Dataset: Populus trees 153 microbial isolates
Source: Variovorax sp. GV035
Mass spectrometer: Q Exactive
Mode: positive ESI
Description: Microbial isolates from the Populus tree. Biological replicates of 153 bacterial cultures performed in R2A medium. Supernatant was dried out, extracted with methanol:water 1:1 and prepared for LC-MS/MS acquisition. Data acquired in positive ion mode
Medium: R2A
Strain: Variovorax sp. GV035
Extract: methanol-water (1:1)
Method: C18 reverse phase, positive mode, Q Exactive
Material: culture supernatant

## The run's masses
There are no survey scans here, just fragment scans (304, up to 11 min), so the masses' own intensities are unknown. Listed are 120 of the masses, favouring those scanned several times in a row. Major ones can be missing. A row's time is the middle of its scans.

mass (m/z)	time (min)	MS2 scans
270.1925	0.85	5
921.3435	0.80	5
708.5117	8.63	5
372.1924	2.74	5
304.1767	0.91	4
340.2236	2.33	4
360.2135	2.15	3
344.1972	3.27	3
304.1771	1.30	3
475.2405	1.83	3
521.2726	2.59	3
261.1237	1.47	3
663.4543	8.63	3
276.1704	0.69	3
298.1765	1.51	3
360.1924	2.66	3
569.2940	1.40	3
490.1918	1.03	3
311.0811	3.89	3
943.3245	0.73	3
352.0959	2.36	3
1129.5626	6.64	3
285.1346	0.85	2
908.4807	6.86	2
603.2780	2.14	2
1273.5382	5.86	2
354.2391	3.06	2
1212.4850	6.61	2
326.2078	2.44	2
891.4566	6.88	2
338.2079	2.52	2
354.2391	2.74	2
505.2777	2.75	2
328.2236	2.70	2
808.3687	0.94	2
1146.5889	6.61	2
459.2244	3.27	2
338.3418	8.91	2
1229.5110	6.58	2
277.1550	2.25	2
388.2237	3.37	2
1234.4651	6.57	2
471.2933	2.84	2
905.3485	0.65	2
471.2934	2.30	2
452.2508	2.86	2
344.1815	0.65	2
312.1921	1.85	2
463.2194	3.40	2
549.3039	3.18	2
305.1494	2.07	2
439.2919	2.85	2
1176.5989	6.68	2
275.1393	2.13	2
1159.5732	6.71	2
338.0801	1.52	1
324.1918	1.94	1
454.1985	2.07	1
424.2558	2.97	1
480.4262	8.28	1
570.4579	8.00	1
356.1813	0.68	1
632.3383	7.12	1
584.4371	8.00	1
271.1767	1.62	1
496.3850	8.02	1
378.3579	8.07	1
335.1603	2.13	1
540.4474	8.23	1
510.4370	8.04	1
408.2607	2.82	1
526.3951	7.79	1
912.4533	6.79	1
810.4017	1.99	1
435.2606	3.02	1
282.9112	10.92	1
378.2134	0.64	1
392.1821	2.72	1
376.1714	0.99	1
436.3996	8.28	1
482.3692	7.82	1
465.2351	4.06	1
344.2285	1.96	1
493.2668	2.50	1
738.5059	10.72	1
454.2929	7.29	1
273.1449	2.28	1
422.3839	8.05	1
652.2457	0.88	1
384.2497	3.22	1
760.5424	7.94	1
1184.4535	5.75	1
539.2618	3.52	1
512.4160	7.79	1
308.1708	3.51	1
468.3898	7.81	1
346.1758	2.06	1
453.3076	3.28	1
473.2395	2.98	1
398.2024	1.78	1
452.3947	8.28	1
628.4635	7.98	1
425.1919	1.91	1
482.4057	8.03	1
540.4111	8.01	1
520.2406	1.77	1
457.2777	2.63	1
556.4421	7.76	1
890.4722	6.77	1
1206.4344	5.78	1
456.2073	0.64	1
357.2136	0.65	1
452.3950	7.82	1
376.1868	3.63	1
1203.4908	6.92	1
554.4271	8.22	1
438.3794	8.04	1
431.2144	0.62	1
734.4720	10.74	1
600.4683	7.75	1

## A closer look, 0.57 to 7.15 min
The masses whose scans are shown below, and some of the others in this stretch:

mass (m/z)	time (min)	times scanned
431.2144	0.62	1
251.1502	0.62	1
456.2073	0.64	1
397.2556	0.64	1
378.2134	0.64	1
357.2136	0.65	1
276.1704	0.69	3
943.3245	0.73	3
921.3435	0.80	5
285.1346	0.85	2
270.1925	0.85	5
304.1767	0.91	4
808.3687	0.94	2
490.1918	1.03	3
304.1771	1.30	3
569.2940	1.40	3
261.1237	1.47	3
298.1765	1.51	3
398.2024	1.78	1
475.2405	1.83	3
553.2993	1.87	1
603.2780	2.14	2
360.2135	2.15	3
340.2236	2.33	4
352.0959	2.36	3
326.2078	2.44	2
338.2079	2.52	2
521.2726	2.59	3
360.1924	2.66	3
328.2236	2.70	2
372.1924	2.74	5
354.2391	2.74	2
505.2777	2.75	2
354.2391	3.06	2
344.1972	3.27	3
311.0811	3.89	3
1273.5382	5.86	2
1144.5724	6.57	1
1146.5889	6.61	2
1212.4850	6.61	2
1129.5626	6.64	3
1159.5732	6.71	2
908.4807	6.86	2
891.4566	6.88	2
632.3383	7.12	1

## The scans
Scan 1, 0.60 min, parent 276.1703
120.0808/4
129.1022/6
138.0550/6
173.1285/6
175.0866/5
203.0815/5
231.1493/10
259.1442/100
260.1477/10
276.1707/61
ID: Ion C15H22N3O2+, likely [M+H]+ of C15H21N3O2; structure open. Class: Carboxylic acids and derivatives.
Ranked candidates for C15H21N3O2 [M+H]+:
3-(4-aminobutyl)-6-benzylpiperazine-2,5-dione, NCCCCC1NC(=O)C(Cc2ccccc2)NC1=O (0.39)
not listed (0.61)
Annotated peaks:
120.0808 C8H10N+
129.1022 C6H13N2O+
138.0550 C7H8NO2+
173.1285 C8H17N2O2+
175.0866 C10H11N2O+
203.0815 C11H11N2O2+ (loss of C4H11N)
231.1493 C14H19N2O+ (loss of CH3NO)
259.1442 C15H19N2O2+ (loss of NH3)
276.1707 C15H22N3O2+ (precursor)

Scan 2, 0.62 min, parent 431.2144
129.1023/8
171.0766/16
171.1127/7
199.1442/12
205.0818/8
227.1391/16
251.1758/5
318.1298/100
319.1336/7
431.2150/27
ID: Ion C18H31N4O8+, likely [M+H]+ of C18H30N4O8; structure open. Class: Carboxylic acids and derivatives.
Annotated peaks:
129.1023 C6H13N2O+
171.0766 C7H11N2O3+
171.1127 C8H15N2O2+
199.1442 C10H19N2O2+
205.0818 C7H13N2O5+
227.1391 C11H19N2O3+
251.1758 C14H23N2O2+
318.1298 C12H20N3O7+
431.2150 C18H31N4O8+ (precursor)

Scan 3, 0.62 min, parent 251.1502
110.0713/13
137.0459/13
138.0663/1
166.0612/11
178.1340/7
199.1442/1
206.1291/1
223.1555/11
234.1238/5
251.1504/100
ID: Ion C12H19N4O2+, likely [M+H]+ of C12H18N4O2; structure open.
Ranked candidates for C12H18N4O2 [M+H]+:
Cyclo(histidyl-leucyl), CC(C)CC1NC(=O)C(Cc2cnc[nH]2)NC1=O (0.20)
not listed (0.80)
Annotated peaks:
110.0713 C5H8N3+
137.0459 C5H5N4O+
138.0663 C6H8N3O+
166.0612 C7H8N3O2+ (loss of C5H11N)
178.1340 C10H16N3+ (loss of C2H3NO2)
206.1291 C11H16N3O+ (loss of CH3NO)
223.1555 C11H19N4O+ (loss of CO)
234.1238 C12H16N3O2+ (loss of NH3)
251.1504 C12H19N4O2+ (precursor)

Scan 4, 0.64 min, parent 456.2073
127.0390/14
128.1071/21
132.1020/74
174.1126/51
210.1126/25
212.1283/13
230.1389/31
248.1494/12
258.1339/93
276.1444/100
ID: Ion C18H34NO12+, likely [M+H]+ of C18H33NO12; structure open.
Annotated peaks:
127.0390 C6H7O3+
128.1071 C7H14NO+
132.1020 C6H14NO2+
174.1126 C8H16NO3+
210.1126 C11H16NO3+
212.1283 C11H18NO3+
230.1389 C11H20NO4+
248.1494 C11H22NO5+
258.1339 C12H20NO5+
276.1444 C12H22NO6+

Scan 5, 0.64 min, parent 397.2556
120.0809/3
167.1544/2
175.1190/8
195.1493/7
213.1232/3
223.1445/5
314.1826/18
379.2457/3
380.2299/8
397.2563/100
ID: Ion C18H33N6O4+, likely [M+H]+ of C18H32N6O4; structure open.
Annotated peaks:
120.0809 C8H10N+
167.1544 C10H19N2+
175.1190 C6H15N4O2+
195.1493 C11H19N2O+
213.1232 C10H17N2O3+
223.1445 C12H19N2O2+
314.1826 C13H24N5O4+ (loss of C5H9N)
379.2457 C18H31N6O3+ (loss of H2O)
380.2299 C18H30N5O4+ (loss of NH3)
397.2563 C18H33N6O4+ (precursor)

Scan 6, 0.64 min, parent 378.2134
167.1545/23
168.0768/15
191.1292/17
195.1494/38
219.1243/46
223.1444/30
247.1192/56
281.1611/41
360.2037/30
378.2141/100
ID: Best ion formula, uncertain: C18H28N5O4+.
Annotated peaks:
167.1545 C10H19N2+
168.0768 C7H10N3O2+
191.1292 C10H15N4+
195.1494 C11H19N2O+
219.1243 C11H15N4O+
223.1444 C12H19N2O2+
247.1192 C12H15N4O2+
281.1611 C13H21N4O3+ (loss of C5H7NO)
360.2037 C18H26N5O3+ (loss of H2O)
378.2141 C18H28N5O4+ (precursor)

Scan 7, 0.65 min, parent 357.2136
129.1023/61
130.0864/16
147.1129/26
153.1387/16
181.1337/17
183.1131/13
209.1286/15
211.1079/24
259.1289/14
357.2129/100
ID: Ion C16H29N4O5+, likely [M+H]+ of C16H28N4O5; structure open.
Annotated peaks:
129.1023 C6H13N2O+
130.0864 C6H12NO2+
147.1129 C6H15N2O2+
153.1387 C9H17N2+
181.1337 C10H17N2O+
183.1131 C9H15N2O2+
209.1286 C11H17N2O2+
211.1079 C10H15N2O3+
259.1289 C11H19N2O5+ (loss of C5H10N2)
357.2129 C16H29N4O5+ (precursor)

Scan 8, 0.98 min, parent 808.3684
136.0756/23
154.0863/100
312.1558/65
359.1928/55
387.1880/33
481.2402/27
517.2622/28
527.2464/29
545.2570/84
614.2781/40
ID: By mass alone: 154.0863 C8H12NO2+, 136.0756 C8H10NO+.

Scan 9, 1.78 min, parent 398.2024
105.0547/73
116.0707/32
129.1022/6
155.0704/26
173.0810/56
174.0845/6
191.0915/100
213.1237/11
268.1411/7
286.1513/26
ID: By mass alone: 173.0810 C8H13O4+, 155.0704 C8H11O3+, 129.1022 C6H13N2O+, 116.0707 C5H10NO2+, 105.0547 C4H9O3+.

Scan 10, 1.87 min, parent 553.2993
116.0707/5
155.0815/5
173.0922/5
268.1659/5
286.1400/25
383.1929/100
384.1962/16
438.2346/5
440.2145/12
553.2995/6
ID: Ion C25H41N6O8+, likely [M+H]+ of C25H40N6O8; structure open. Class: Polypeptides.
Annotated peaks:
116.0707 C5H10NO2+
155.0815 C7H11N2O2+
173.0922 C7H13N2O3+
268.1659 C13H22N3O3+
286.1400 C12H20N3O5+
383.1929 C17H27N4O6+
438.2346 C20H32N5O6+
440.2145 C19H30N5O7+
553.2995 C25H41N6O8+ (precursor)

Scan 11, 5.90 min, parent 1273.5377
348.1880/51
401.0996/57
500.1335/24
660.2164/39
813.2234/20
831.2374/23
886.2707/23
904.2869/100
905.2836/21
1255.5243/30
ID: Neutral losses: H2O to 1255.5243.

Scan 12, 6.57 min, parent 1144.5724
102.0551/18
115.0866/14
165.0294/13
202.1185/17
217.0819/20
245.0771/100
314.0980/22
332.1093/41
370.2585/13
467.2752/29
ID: By mass alone: 115.0866 C5H11N2O+, 102.0551 C4H8NO2+.

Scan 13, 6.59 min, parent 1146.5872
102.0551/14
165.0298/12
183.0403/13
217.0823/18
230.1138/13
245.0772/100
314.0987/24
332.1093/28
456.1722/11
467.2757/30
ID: By mass alone: 102.0551 C4H8NO2+.

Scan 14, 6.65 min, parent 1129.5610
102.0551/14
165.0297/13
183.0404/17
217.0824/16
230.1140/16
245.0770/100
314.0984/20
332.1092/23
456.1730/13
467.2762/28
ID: By mass alone: 102.0551 C4H8NO2+.

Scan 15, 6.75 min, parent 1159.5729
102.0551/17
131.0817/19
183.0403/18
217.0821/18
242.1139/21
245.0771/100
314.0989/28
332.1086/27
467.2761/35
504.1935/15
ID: By mass alone: 131.0817 C5H11N2O2+, 102.0551 C4H8NO2+.

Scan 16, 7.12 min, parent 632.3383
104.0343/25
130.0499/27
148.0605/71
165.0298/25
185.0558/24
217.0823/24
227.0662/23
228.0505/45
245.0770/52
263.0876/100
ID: By mass alone: 148.0605 C5H10NO4+, 130.0499 C5H8NO3+, 104.0343 C3H6NO3+.

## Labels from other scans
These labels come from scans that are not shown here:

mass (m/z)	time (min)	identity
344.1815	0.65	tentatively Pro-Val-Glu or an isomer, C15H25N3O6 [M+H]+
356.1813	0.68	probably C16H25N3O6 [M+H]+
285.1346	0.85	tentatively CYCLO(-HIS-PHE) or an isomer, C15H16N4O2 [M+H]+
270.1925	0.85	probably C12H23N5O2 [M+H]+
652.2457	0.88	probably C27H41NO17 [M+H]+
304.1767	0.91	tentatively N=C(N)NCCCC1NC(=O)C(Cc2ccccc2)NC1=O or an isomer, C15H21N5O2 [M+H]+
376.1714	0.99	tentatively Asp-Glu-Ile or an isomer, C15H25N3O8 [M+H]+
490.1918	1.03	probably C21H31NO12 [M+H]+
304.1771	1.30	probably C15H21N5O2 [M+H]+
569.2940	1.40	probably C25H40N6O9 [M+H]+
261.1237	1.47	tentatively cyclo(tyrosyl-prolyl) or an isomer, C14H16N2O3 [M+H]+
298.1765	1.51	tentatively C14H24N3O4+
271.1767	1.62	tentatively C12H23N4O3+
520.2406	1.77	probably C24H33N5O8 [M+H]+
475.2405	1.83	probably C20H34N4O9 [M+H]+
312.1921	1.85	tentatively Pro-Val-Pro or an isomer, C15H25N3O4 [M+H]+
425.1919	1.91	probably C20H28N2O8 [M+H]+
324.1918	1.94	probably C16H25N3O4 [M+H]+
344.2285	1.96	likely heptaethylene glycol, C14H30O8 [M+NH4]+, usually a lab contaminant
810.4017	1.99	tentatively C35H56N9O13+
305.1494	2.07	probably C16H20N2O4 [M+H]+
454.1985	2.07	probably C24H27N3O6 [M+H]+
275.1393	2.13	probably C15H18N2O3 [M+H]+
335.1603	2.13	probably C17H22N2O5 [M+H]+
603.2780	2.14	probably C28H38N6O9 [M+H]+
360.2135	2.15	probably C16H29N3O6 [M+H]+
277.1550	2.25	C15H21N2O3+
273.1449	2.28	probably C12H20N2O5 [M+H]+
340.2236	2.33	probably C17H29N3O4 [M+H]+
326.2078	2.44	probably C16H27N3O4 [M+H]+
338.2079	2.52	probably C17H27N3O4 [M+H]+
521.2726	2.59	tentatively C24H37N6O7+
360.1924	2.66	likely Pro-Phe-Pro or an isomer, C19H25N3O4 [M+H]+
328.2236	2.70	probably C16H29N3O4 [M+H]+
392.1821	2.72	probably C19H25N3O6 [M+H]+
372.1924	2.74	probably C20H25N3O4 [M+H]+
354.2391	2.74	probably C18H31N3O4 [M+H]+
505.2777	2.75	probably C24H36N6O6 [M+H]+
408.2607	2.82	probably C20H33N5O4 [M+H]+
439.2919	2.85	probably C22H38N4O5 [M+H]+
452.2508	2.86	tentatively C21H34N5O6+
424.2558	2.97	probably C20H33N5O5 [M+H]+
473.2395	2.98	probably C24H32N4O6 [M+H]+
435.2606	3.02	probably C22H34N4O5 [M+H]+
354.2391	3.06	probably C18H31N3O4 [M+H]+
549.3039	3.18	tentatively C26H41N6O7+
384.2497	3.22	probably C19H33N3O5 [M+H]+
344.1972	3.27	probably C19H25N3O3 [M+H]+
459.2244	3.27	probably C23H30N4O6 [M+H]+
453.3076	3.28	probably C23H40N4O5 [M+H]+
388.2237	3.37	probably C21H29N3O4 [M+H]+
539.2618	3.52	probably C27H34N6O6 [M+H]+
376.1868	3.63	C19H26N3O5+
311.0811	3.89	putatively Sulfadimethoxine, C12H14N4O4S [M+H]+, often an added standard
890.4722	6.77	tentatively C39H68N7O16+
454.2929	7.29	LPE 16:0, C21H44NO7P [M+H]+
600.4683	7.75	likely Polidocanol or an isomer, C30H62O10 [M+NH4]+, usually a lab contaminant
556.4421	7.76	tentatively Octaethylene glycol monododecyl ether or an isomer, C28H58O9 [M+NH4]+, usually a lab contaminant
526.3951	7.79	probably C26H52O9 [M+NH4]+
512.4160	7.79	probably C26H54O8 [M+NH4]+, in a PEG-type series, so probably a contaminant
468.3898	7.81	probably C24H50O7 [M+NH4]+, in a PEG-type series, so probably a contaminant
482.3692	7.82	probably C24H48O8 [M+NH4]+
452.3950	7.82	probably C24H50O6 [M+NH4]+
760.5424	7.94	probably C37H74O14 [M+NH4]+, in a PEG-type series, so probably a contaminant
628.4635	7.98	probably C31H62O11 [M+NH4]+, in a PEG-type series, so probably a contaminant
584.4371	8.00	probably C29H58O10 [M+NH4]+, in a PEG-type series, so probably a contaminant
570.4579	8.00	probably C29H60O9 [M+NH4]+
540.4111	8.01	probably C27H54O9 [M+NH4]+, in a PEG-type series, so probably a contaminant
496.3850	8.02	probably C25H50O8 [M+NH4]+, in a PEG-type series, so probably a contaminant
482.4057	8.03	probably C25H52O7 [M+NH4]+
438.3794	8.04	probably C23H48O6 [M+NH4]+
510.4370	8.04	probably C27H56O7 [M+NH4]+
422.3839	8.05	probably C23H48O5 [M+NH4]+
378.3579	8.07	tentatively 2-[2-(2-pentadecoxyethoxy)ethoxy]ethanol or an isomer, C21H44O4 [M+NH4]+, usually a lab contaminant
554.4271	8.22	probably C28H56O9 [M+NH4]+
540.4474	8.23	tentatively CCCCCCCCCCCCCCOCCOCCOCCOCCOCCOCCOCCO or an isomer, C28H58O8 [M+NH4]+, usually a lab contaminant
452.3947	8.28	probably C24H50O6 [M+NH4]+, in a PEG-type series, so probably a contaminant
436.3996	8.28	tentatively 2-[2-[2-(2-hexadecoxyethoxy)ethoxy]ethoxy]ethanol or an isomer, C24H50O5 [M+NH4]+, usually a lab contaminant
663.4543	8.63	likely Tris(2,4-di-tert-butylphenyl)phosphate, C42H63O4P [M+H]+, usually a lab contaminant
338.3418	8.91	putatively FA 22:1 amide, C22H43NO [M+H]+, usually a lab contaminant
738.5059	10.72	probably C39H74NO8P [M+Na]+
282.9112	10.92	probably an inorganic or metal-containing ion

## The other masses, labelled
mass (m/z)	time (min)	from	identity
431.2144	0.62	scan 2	probably C18H30N4O8 [M+H]+
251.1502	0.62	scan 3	probably C12H18N4O2 [M+H]+
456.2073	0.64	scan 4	probably C18H33NO12 [M+H]+
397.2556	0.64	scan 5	probably C18H32N6O4 [M+H]+
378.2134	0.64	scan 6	tentatively C18H28N5O4+
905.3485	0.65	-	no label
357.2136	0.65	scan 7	probably C16H28N4O5 [M+H]+
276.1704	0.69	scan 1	probably C15H21N3O2 [M+H]+
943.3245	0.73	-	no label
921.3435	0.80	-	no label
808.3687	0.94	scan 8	no label
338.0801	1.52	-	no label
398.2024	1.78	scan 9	no label
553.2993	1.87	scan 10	probably C25H40N6O8 [M+H]+
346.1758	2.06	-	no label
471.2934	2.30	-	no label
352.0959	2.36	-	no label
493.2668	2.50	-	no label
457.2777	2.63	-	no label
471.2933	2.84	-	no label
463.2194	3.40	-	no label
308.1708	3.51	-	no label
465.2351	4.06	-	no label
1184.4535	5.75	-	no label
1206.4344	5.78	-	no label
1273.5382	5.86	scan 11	no label
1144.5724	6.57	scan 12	no label
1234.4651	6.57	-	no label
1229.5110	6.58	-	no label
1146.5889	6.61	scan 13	no label
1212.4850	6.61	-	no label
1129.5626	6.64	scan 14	no label
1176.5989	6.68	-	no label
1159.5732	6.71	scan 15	no label
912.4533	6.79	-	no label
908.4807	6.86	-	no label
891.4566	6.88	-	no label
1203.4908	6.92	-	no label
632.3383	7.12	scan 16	no label
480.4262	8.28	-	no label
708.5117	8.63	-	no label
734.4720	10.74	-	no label